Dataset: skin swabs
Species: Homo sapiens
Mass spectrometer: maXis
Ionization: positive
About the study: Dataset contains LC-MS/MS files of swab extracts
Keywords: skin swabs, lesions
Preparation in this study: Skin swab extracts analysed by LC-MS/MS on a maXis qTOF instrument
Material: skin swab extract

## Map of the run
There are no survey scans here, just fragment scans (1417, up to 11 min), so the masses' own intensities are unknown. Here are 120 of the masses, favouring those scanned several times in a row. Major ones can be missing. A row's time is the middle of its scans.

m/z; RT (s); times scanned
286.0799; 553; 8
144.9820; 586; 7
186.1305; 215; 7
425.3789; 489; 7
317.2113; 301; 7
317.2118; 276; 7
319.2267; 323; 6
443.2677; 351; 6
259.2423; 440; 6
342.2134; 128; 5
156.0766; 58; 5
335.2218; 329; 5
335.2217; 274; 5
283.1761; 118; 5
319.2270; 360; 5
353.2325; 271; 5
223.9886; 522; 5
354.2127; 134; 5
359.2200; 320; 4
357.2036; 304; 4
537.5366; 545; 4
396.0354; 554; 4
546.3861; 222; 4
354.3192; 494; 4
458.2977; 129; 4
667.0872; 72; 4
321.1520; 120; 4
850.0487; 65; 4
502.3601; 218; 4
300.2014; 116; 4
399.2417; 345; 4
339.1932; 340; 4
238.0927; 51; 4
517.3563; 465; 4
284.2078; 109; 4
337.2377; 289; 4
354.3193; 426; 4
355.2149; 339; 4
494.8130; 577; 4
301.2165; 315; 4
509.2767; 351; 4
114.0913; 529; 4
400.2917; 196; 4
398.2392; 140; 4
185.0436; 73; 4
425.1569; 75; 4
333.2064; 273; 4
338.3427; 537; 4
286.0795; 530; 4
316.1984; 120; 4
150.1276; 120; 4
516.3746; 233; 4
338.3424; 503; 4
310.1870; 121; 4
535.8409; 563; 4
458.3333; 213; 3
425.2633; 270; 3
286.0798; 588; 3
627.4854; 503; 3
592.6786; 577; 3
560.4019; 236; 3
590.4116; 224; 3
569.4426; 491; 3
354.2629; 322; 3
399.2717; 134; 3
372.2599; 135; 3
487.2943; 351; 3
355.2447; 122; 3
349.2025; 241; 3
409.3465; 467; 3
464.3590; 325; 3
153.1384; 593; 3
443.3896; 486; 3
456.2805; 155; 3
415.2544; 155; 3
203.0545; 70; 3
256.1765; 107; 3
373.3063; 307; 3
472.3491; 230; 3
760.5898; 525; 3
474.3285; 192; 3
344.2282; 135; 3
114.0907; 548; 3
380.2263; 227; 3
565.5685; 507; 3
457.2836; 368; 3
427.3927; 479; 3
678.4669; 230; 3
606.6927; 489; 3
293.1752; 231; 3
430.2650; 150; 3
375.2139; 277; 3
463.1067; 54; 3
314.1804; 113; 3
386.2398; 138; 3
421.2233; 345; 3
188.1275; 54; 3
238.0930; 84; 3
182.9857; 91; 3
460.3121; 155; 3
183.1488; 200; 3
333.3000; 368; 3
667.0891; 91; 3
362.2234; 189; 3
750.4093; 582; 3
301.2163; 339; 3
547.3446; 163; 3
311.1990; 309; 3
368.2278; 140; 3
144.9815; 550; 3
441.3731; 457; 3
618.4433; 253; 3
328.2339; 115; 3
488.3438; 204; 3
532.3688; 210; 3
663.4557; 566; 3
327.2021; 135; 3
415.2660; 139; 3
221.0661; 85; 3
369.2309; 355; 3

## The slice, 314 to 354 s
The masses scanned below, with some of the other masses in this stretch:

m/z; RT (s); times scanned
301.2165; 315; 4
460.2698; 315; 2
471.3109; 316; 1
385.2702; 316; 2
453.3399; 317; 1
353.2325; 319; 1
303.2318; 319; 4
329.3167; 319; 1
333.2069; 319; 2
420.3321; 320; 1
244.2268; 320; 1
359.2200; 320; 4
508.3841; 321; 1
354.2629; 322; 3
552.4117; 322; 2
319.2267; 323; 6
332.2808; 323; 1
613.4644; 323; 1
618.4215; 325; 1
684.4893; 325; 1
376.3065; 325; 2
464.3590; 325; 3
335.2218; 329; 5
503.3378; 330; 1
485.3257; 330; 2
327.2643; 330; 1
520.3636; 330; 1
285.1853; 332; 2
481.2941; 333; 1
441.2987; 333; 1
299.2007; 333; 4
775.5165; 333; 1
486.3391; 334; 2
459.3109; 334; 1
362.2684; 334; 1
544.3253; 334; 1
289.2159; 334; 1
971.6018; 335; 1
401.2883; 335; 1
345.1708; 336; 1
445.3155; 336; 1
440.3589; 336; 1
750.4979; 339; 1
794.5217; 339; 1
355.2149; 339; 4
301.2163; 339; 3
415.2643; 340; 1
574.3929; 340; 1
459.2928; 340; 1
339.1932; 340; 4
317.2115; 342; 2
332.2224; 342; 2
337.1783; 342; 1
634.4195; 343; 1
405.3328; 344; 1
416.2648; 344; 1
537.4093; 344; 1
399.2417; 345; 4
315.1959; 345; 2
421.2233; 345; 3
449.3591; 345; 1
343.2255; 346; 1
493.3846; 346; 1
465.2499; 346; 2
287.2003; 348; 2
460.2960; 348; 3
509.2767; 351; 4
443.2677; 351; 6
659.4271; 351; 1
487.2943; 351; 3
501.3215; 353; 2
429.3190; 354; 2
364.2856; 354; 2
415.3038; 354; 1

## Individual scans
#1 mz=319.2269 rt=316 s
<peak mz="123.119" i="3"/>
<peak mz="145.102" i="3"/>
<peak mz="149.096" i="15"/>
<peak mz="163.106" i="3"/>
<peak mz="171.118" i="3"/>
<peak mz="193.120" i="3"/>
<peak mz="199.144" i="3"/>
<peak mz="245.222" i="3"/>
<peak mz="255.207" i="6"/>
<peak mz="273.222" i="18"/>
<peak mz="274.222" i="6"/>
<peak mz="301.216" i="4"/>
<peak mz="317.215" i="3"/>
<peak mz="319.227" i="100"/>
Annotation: Ion formula C20H31O3+; adduct and structure open. Confidence 1.00.
Peak assignments:
  m/z 319.227 precursor
  m/z 301.216 C20H29O2+ loss of H2O
  m/z 273.222 C19H29O+ loss of CH2O2
  m/z 171.118 C13H15+
  m/z 149.096 C10H13O+
  m/z 145.102 C11H13+

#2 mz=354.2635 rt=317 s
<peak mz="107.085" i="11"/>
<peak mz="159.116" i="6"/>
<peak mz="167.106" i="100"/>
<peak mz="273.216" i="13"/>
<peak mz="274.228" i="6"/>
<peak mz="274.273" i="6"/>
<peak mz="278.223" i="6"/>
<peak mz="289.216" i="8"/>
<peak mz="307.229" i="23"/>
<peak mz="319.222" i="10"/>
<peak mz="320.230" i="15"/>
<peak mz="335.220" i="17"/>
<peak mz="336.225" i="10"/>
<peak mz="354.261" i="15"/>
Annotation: Ion formula C20H36NO4+; adduct and structure open. Confidence 0.92.
Peak assignments:
  m/z 354.261 precursor
  m/z 307.229 C19H31O3+ loss of CH5NO
  m/z 289.216 C19H29O2+
  m/z 167.106 C10H15O2+
  m/z 159.116 C12H15+
  m/z 107.085 C8H11+

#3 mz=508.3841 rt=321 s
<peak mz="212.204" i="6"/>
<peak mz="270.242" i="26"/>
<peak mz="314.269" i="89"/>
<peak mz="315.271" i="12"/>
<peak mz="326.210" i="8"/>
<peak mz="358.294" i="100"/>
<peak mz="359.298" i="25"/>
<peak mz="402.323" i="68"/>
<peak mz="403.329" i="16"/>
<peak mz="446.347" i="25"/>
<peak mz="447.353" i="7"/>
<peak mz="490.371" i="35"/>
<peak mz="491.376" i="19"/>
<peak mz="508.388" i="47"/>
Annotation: Neutral losses: H2O to 490.371. Formula: undetermined. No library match.

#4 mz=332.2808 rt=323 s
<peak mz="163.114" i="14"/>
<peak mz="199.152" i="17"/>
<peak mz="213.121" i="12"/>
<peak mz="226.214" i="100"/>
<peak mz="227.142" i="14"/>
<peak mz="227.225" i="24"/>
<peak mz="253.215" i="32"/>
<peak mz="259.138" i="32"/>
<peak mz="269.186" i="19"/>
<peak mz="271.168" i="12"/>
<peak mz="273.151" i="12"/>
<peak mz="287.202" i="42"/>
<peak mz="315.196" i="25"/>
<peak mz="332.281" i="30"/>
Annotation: Tentative composition C18H38NO4+. This scan alone may not settle the call. Much of the strong signal is not assigned to this ion.

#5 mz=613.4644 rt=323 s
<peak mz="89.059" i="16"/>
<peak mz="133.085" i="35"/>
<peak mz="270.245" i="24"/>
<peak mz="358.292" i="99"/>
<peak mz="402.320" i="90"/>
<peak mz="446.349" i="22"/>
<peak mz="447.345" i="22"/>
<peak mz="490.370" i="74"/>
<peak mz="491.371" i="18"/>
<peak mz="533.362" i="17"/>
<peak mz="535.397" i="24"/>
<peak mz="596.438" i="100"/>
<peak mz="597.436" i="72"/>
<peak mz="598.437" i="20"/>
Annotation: Tentative composition C30H65N2O10+. This ion alone may not settle the call.

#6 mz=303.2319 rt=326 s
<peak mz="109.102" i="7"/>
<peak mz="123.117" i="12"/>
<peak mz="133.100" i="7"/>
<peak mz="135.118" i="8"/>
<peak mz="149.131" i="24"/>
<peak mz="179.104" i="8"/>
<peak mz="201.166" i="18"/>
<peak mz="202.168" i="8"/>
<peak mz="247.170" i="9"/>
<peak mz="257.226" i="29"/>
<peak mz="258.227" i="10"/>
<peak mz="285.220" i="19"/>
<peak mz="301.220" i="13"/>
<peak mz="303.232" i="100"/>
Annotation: Ion formula C20H31O2+; adduct and structure open. Confidence 1.00.
Peak assignments:
  m/z 303.232 precursor
  m/z 285.220 C20H29O+ loss of H2O
  m/z 257.226 C19H29+ loss of CH2O2
  m/z 247.170 C16H23O2+ loss of C4H8
  m/z 201.166 C15H21+
  m/z 149.131 C11H17+
  m/z 135.118 C10H15+
  m/z 133.100 C10H13+
  m/z 123.117 C9H15+
  m/z 109.102 C8H13+

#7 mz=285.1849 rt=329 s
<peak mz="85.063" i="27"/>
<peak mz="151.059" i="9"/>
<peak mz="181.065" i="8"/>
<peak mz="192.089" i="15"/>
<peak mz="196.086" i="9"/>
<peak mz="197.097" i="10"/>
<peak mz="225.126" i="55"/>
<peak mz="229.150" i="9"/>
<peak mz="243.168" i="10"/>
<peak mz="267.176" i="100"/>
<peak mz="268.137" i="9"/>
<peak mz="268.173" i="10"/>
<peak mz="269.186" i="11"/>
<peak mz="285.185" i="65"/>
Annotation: C19H25O2+; most likely C19H24O2 as [M+H]+. No structure assigned. Confidence 0.80.
Peak assignments:
  m/z 285.185 precursor
  m/z 267.176 C19H23O+ loss of H2O
  m/z 225.126 C16H17O+ loss of C3H8O
  m/z 197.097 C14H13O+ loss of C5H12O
Ranked candidates for C19H24O2 [M+H]+:
  androst-4,9(11)-dien-3,17-dione, CC12CCC(=O)C=C1CCC1C2=CCC2(C)C(=O)CCC12 (0.09)
  Methyltrienolone, CC1(O)CCC2C3CCC4=CC(=O)CCC4=C3C=CC21C (0.05)
  Androsta-4,6-diene-3,17-dione, CC12CCC3C(C=CC4=CC(=O)CCC43C)C1CCC2=O (0.03)
  not listed (0.83)

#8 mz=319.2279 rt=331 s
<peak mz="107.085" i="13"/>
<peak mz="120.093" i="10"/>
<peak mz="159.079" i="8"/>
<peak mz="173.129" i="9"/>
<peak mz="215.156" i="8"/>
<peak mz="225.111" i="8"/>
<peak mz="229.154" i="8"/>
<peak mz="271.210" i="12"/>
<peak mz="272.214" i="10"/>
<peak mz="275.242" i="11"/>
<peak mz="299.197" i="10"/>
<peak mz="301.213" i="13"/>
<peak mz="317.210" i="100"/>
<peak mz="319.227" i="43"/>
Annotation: Tentative composition C20H31O3+.

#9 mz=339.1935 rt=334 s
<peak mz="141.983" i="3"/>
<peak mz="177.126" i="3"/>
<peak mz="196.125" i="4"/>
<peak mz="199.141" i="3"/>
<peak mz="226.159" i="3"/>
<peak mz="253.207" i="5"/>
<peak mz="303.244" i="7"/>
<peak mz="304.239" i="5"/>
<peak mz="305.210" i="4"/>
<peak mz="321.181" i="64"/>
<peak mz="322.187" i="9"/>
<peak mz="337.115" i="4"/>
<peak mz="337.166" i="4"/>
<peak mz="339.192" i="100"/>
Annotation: C20H28NaO3+; most likely C20H28O3 as [M+Na]+. No structure assigned. This scan alone may not settle the call. Confidence 0.82.
Peak assignments:
  m/z 339.192 precursor
  m/z 321.181 C20H26NaO2+ loss of H2O
Ranked candidates for C20H28O3 [M+Na]+:
  CC(C)(O)c1ccc2c(c1)CCC1C(C)(C(=O)O)CCCC21C (0.16)
  CC(C)c1ccc2c(c1)C(O)CC1C(C)(C(=O)O)CCCC21C (0.08)
  not listed (0.76)

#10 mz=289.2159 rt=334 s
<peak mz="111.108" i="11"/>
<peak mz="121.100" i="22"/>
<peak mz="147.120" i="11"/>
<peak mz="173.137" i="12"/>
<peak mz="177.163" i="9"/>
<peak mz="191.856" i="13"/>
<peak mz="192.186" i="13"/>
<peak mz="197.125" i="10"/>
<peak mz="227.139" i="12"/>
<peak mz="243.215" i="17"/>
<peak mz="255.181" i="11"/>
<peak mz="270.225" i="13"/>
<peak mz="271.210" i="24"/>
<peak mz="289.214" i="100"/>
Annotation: Tentative composition C19H29O2+.

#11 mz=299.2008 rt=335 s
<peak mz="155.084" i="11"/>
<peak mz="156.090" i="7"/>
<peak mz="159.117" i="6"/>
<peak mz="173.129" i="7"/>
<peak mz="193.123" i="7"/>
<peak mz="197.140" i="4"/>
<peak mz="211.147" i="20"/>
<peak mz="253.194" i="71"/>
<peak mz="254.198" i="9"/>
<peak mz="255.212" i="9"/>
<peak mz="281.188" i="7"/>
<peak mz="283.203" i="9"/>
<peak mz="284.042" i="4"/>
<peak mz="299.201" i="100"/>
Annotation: Ion formula C20H27O2+; adduct and structure open. Confidence 0.99.
Peak assignments:
  m/z 299.201 precursor
  m/z 281.188 C20H25O+ loss of H2O
  m/z 255.212 C19H27+ loss of CO2
  m/z 253.194 C19H25+ loss of CH2O2
  m/z 211.147 C16H19+ loss of C4H8O2
  m/z 193.123 C12H17O2+
  m/z 159.117 C12H15+
  m/z 155.084 C12H11+

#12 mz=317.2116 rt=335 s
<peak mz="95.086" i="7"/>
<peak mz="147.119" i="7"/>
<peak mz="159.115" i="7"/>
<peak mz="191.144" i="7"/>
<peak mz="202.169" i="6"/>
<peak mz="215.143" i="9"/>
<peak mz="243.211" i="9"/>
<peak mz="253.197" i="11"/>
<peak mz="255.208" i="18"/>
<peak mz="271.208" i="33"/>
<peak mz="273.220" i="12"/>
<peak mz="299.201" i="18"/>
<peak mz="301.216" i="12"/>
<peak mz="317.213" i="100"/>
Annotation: Appears at about the same time as scan 9, and the two masses fit one molecule, C20H28O3, as [M+Na]+ there and [M+H]+ here. So this ion is probably C20H29O3+.
Peak assignments:
  m/z 317.213 precursor
  m/z 299.201 C20H27O2+ loss of H2O
  m/z 273.220 C19H29O+ loss of CO2
  m/z 271.208 C19H27O+ loss of CH2O2
  m/z 255.208 C19H27+ loss of CH2O3
  m/z 253.197 C19H25+ loss of CH2O2 + H2O
  m/z 243.211 C18H27+ loss of C2H2O3
  m/z 215.143 C15H19O+
  m/z 191.144 C13H19O+
  m/z 159.115 C12H15+
  m/z 147.119 C11H15+
  m/z 95.086 C7H11+

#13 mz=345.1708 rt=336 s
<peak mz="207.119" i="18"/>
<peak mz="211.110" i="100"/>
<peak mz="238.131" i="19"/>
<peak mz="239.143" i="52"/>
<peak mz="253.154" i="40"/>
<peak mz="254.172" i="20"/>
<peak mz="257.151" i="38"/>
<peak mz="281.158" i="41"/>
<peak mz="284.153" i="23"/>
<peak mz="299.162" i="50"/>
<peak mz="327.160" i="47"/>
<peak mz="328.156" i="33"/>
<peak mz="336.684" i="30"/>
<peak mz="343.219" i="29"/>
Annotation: C20H25O5+; most likely C20H24O5 as [M+H]+. No structure assigned. Much of the strong signal is not assigned to this ion.

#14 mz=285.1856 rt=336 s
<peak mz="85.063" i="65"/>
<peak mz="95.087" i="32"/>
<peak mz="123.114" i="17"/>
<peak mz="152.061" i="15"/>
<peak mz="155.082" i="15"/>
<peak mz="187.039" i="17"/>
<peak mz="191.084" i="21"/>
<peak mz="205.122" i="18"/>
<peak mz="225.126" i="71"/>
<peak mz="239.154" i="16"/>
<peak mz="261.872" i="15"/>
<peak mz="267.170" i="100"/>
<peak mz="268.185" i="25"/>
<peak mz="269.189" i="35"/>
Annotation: Tentative composition C19H25O2+. This scan alone may not settle the call.

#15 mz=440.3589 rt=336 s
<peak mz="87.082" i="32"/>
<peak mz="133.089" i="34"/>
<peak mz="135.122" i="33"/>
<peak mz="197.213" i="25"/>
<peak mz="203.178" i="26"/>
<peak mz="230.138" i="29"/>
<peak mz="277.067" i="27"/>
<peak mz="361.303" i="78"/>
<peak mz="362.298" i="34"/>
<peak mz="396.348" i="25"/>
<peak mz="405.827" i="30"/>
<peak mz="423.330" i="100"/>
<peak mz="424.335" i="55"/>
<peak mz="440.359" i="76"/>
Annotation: Neutral losses: NH3 to 423.330. Formula: undetermined. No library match.

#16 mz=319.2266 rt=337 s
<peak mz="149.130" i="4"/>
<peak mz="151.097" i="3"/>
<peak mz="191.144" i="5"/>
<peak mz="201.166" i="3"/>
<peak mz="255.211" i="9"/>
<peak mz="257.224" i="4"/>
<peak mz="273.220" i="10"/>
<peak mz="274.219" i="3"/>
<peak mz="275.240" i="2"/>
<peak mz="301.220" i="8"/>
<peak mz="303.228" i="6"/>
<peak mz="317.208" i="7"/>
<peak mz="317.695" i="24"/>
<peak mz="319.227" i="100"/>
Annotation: C20H31O3+; most likely C20H30O3 as [M+H]+. No structure assigned.

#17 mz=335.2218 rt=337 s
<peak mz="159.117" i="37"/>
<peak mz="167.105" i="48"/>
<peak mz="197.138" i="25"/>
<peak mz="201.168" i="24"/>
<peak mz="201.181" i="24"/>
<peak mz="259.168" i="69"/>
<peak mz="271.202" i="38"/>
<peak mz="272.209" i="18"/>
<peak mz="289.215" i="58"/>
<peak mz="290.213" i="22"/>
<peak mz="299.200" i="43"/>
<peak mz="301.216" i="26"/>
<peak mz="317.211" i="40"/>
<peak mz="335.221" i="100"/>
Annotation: C20H31O4+; most likely C20H30O4 as [M+H]+. No structure assigned. Confidence 0.75.
Peak assignments:
  m/z 335.221 precursor
  m/z 317.211 C20H29O3+ loss of H2O
  m/z 299.200 C20H27O2+ loss of 2 H2O
  m/z 289.215 C19H29O2+ loss of CH2O2
  m/z 271.202 C19H27O+ loss of CH2O2 + H2O
  m/z 259.168 C17H23O2+ loss of C3H8O2
  m/z 167.105 C10H15O2+
  m/z 159.117 C12H15+

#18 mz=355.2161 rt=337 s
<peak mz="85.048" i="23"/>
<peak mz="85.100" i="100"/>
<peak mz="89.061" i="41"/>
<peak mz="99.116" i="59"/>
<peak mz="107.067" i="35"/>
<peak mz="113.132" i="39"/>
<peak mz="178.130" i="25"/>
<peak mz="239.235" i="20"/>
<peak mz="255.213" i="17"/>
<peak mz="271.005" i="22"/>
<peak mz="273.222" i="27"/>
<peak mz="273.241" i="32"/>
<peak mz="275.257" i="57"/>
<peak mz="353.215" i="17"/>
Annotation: Tentative composition C16H35O6S+. This ion alone may not settle the call.

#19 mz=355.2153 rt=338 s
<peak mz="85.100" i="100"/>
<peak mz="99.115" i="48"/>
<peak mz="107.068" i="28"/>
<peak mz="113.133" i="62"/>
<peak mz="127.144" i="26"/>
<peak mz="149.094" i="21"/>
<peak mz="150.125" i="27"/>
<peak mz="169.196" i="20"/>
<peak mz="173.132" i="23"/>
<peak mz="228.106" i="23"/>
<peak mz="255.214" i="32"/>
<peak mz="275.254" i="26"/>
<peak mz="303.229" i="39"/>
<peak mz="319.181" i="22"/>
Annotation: Tentative composition C16H35O6S+. This ion alone may not settle the call. Much of the strong signal is not assigned to this ion.

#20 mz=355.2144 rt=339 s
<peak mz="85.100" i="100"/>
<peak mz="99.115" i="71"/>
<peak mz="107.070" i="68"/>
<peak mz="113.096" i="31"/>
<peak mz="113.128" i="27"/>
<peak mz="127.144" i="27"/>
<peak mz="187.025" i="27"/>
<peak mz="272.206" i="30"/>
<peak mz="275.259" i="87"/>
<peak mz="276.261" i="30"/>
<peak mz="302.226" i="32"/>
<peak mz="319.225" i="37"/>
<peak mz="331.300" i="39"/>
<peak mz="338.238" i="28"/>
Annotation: Tentative composition C16H35O6S+. This scan alone may not settle the call. Much of the strong signal is not assigned to this ion.

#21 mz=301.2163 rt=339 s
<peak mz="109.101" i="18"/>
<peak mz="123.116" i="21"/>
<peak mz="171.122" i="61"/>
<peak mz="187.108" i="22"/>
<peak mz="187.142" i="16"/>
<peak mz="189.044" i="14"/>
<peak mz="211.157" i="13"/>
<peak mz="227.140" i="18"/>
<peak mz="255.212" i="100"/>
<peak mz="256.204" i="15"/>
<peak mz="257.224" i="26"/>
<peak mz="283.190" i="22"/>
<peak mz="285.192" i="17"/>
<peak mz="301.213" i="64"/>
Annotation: Tentative composition C20H29O2+.

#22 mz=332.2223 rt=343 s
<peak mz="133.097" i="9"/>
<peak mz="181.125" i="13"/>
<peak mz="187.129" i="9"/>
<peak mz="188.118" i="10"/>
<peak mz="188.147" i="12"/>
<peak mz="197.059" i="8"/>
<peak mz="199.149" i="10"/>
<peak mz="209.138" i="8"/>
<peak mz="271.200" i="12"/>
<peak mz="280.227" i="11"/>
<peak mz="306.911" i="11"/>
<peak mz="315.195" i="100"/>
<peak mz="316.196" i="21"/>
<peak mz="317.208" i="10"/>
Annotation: Tentative composition C20H30NO3+. Confidence 0.78.
Peak assignments:
  m/z 315.195 C20H27O3+ loss of NH3
  m/z 199.149 C15H19+

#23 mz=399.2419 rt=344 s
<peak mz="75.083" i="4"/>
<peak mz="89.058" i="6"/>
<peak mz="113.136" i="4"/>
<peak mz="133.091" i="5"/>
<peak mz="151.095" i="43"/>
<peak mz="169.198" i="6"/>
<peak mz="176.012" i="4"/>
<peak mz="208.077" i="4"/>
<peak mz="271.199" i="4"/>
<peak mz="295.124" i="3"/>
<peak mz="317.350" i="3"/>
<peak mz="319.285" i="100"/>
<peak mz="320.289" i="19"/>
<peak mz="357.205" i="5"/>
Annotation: C18H39O7S+; most likely C18H38O7S as [M+H]+. No structure assigned. Confidence 0.89. Likely class: Organic sulfuric acids and derivatives. This scan alone may not settle the call.
Peak assignments:
  m/z 319.285 C18H39O4+ loss of SO3
  m/z 151.095 C6H15O4+
  m/z 89.058 C4H9O2+
Ranked candidates for C18H38O7S [M+H]+:
  2-[2-(2-dodecoxyethoxy)ethoxy]ethyl hydrogen sulfate, CCCCCCCCCCCCOCCOCCOCCOS(=O)(=O)O (0.40)
  not listed (0.60)

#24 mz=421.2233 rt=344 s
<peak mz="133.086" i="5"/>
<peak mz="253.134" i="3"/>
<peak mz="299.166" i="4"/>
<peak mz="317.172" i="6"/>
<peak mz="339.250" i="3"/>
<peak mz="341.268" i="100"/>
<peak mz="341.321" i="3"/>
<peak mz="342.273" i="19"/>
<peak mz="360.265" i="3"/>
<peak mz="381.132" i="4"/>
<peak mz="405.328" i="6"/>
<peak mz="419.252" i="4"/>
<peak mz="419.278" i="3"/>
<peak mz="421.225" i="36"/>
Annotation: Appears at about the same time as scan 23, and together they fit one molecule, C18H38O7S, as [M+H]+ there and [M+Na]+ here. The ion is then C18H38NaO7S+.
Peak assignments:
  m/z 421.225 precursor
  m/z 341.268 C18H38NaO4+ loss of SO3
  m/z 133.086 C6H13O3+
Ranked candidates for C18H38O7S [M+Na]+:
  2-[2-(2-dodecoxyethoxy)ethoxy]ethyl hydrogen sulfate, CCCCCCCCCCCCOCCOCCOCCOS(=O)(=O)O (0.45)
  not listed (0.55)

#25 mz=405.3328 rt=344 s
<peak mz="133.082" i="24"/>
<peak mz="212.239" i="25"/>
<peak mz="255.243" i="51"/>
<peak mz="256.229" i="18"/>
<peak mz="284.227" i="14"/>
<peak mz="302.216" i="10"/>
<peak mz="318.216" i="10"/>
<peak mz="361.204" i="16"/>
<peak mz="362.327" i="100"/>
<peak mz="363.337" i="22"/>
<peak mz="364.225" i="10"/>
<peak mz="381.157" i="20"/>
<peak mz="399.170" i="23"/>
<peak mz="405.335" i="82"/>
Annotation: Neutral losses: HNCO to 362.327. Formula: undetermined. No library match.

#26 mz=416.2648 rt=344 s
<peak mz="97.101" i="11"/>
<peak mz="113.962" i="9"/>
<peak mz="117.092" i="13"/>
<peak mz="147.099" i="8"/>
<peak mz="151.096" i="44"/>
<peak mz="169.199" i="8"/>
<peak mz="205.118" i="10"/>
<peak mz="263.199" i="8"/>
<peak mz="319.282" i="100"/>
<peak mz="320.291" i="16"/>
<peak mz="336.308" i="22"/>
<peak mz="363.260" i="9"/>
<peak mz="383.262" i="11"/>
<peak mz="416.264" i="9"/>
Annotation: [M+NH4]+ of C18H38O7S; a weak lead is 2-[2-(2-dodecoxyethoxy)ethoxy]ethyl hydrogen sulfate, CCCCCCCCCCCCOCCOCCOCCOS(=O)(=O)O or something close to it. This scan alone may not settle the call. Confidence 0.51.
Peak assignments:
  m/z 416.264 precursor
  m/z 319.282 C18H39O4+ loss of H3NO3S
  m/z 263.199 C17H27O2+
  m/z 151.096 C6H15O4+
  m/z 117.092 C6H13O2+
  m/z 97.101 C7H13+

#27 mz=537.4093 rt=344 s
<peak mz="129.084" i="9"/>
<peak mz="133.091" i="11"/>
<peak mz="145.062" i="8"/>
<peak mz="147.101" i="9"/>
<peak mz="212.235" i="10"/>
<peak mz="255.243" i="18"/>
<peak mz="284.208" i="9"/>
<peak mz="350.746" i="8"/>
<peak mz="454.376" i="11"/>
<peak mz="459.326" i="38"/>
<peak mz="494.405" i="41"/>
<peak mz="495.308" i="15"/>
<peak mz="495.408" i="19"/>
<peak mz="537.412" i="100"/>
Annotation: Neutral losses: HNCO to 494.405. Formula: undetermined. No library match.

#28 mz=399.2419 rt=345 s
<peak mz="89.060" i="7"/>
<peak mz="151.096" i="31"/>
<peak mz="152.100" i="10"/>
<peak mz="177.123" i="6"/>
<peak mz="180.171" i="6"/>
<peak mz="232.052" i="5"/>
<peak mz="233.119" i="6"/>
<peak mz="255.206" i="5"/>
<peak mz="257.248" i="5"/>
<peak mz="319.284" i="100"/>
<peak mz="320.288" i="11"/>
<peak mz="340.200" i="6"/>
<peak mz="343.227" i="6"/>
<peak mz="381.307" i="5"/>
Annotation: C18H39O7S+; most likely C18H38O7S as [M+H]+. No structure assigned. Confidence 0.89. Likely class: Organic sulfuric acids and derivatives. This scan alone may not settle the call.
Peak assignments:
  m/z 319.284 C18H39O4+ loss of SO3
  m/z 257.248 C16H33O2+
  m/z 151.096 C6H15O4+
  m/z 89.060 C4H9O2+
Ranked candidates for C18H38O7S [M+H]+:
  2-[2-(2-dodecoxyethoxy)ethoxy]ethyl hydrogen sulfate, CCCCCCCCCCCCOCCOCCOCCOS(=O)(=O)O (0.40)
  not listed (0.60)

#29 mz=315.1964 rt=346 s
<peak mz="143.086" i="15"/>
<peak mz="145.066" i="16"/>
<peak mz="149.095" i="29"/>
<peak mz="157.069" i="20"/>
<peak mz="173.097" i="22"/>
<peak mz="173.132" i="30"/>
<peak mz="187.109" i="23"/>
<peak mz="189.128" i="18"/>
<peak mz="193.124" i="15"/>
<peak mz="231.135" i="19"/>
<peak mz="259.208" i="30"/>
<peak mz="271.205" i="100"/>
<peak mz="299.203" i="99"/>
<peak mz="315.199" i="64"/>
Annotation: Neutral losses: CO2 to 271.205. Ranked ion formulas (unconfirmed): C20H27O3+, score 0.79. Under C20H27O3+: assigned product ions: 271.205 C19H27O+, 259.208 C18H27O+, 231.135 C15H19O2+, 193.124 C12H17O2+, 189.128 C13H17O+, 173.132 C13H17+, 173.097 C12H13O+, 149.095 C10H13O+, 145.066 C10H9O+, 143.086 C11H11+. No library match.

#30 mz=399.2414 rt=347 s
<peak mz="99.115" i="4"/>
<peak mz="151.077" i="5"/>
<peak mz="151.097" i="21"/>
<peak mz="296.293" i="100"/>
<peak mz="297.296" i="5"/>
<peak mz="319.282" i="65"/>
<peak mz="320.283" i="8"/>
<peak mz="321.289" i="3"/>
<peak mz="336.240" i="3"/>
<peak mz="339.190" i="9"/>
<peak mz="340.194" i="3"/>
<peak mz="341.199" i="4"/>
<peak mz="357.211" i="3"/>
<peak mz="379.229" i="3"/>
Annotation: C18H39O7S+; most likely C18H38O7S as [M+H]+. No structure assigned.

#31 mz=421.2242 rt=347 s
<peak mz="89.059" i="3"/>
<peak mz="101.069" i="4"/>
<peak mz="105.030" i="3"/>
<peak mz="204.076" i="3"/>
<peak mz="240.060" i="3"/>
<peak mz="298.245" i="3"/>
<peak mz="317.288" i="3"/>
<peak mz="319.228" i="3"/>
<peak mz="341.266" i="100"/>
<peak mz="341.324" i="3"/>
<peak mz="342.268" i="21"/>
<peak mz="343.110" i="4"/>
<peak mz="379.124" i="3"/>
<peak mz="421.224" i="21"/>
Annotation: Comes out with scan 26, and together they fit one molecule, C18H38O7S, as [M+NH4]+ there and [M+Na]+ here. So this ion is probably C18H38NaO7S+.
Peak assignments:
  m/z 421.224 precursor
  m/z 341.266 C18H38NaO4+ loss of SO3
Ranked candidates for C18H38O7S [M+Na]+:
  2-[2-(2-dodecoxyethoxy)ethoxy]ethyl hydrogen sulfate, CCCCCCCCCCCCOCCOCCOCCOS(=O)(=O)O (0.44)
  not listed (0.56)

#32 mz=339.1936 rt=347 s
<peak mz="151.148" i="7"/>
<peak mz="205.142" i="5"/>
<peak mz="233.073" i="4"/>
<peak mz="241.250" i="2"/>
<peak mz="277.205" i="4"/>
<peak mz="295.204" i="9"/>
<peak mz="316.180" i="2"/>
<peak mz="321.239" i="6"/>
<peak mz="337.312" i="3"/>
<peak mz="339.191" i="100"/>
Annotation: Ion formula C20H28NaO3+; adduct and structure open. This ion alone may not settle the call.

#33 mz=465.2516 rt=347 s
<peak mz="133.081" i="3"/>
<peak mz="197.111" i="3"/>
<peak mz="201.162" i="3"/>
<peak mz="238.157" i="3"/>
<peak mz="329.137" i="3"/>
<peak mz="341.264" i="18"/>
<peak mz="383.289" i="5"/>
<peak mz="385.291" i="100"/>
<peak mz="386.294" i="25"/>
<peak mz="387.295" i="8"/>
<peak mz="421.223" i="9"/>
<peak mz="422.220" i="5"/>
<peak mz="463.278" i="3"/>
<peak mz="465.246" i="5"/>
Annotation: [M+Na]+ of C20H42O8S; a weak lead is CCCCCCCCCCCCOCCOCCOCCOCCOS(=O)(=O)O or something close to it. This scan alone may not settle the call. Confidence 0.55.
Peak assignments:
  m/z 465.246 precursor
  m/z 385.291 C20H42NaO5+ loss of SO3
  m/z 341.264 C18H38NaO4+

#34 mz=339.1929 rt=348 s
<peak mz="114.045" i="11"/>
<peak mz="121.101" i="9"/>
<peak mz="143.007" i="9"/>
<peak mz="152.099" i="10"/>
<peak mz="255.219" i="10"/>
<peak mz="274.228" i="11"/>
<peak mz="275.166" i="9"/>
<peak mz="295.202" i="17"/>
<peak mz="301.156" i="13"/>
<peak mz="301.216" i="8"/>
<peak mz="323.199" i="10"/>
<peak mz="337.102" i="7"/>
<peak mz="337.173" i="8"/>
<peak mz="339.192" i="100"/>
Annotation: Ion formula C20H28NaO3+; adduct and structure open. This ion alone may not settle the call.

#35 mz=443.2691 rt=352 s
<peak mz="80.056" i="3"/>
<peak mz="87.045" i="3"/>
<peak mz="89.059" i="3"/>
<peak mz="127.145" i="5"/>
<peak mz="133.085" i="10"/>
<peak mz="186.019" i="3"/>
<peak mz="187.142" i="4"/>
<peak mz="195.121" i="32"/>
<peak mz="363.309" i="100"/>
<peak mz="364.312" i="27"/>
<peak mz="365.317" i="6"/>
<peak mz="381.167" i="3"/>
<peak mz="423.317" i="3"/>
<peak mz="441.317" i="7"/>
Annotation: Appears at about the same time as scan 33, and together they fit one molecule, C20H42O8S, as [M+Na]+ there and [M+H]+ here. Likely CCCCCCCCCCCCOCCOCCOCCOCCOS(=O)(=O)O or a close isomer (C20H42O8S, [M+H]+). Confidence 0.72. Likely class: Organic sulfuric acids and derivatives.
Peak assignments:
  m/z 363.309 C20H43O5+ loss of SO3
  m/z 133.085 C6H13O3+

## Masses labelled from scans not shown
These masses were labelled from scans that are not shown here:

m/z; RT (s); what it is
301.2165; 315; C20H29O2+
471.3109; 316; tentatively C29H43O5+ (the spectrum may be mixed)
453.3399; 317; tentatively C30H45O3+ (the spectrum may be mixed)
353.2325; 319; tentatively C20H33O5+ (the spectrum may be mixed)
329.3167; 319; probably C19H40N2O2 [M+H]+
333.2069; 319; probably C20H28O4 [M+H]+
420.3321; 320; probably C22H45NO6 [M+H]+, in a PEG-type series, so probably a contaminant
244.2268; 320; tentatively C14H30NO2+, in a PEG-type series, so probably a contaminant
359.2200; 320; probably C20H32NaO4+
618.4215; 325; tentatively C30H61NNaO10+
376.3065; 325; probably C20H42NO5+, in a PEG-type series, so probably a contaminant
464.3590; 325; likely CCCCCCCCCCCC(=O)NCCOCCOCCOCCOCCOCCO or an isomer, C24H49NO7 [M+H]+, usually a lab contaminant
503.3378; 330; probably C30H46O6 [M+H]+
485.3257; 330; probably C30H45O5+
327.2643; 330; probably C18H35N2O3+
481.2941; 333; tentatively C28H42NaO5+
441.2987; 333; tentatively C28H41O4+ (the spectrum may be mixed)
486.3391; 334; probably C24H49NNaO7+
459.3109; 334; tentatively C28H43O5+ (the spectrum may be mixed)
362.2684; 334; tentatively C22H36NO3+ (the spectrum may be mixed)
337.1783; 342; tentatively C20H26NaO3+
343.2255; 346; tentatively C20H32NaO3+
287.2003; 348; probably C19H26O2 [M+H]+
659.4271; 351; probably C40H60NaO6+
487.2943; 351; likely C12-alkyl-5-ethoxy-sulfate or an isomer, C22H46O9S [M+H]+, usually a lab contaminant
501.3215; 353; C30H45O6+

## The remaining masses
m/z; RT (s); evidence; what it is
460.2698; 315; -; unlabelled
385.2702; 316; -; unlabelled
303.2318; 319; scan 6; C20H31O2+
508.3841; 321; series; probably an ethoxylated polymer, in a series with steps of C2H4O
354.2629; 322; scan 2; C20H36NO4+
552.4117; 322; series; probably an ethoxylated polymer, in a series with steps of C2H4O
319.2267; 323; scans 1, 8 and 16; probably C20H30O3 [M+H]+
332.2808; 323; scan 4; tentatively C18H38NO4+ (the spectrum may be mixed), in a PEG-type series, so probably a contaminant
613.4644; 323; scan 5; tentatively C30H65N2O10+
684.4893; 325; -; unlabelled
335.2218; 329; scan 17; probably C20H30O4 [M+H]+
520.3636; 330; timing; probably [M+NH4]+ of the molecule that gives 503.3378 (C30H46O6)
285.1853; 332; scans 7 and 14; probably C19H24O2 [M+H]+
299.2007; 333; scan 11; C20H27O2+
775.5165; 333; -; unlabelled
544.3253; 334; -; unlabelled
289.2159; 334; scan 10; tentatively C19H29O2+
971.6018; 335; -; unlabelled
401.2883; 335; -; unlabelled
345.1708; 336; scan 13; probably C20H24O5 [M+H]+ (the spectrum may be mixed)
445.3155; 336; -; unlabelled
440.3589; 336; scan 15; unlabelled
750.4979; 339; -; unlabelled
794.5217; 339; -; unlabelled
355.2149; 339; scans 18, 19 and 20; tentatively C16H35O6S+
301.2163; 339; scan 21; tentatively C20H29O2+
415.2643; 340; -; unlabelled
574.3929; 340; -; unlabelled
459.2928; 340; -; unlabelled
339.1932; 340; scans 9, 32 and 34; probably C20H28O3 [M+Na]+
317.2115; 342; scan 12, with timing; probably [M+H]+ of the molecule that gives 339.1932 (C20H28O3)
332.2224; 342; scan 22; tentatively C20H30NO3+
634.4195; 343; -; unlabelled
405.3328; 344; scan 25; unlabelled
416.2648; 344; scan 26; tentatively 2-[2-(2-dodecoxyethoxy)ethoxy]ethyl hydrogen sulfate or an isomer, C18H38O7S [M+NH4]+, usually a lab contaminant
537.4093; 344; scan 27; unlabelled
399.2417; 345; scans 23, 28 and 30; probably C18H38O7S [M+H]+
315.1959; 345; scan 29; unlabelled
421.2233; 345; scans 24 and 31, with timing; probably [M+Na]+ of the molecule that gives 416.2648 (C18H38O7S), usually a lab contaminant
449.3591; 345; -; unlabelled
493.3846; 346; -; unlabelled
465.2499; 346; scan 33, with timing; probably [M+Na]+ of the molecule that gives 443.2677 (likely CCCCCCCCCCCCOCCOCCOCCOCCOS(=O)(=O)O or an isomer), usually a lab contaminant
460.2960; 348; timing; probably [M+NH4]+ of the molecule that gives 443.2677 (likely CCCCCCCCCCCCOCCOCCOCCOCCOS(=O)(=O)O or an isomer), usually a lab contaminant
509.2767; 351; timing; probably [M+Na]+ of the molecule that gives 487.2943 (likely C12-alkyl-5-ethoxy-sulfate or an isomer), usually a lab contaminant
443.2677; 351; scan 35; likely CCCCCCCCCCCCOCCOCCOCCOCCOS(=O)(=O)O or an isomer, C20H42O8S [M+H]+, usually a lab contaminant
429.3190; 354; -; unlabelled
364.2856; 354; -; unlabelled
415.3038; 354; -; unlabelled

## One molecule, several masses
- At 330 s, 2 masses probably come from one molecule, C30H46O6: 503.3378 [M+H]+ and 520.3636 [M+NH4]+.
- At 340 s, 2 masses probably come from one molecule, C20H28O3: 339.1932 [M+Na]+ and 317.2115 [M+H]+.
- At 344 s, 2 masses probably come from one molecule, tentatively 2-[2-(2-dodecoxyethoxy)ethoxy]ethyl hydrogen sulfate or an isomer (C18H38O7S), usually a lab contaminant: 416.2648 [M+NH4]+ and 421.2233 [M+Na]+.
- At 351 s, 3 masses probably come from one molecule, likely CCCCCCCCCCCCOCCOCCOCCOCCOS(=O)(=O)O or an isomer (C20H42O8S), usually a lab contaminant: 443.2677 [M+H]+, 465.2499 [M+Na]+ and 460.2960 [M+NH4]+.
- At 351 s, 2 masses probably come from one molecule, likely C12-alkyl-5-ethoxy-sulfate or an isomer (C22H46O9S), usually a lab contaminant: 487.2943 [M+H]+ and 509.2767 [M+Na]+.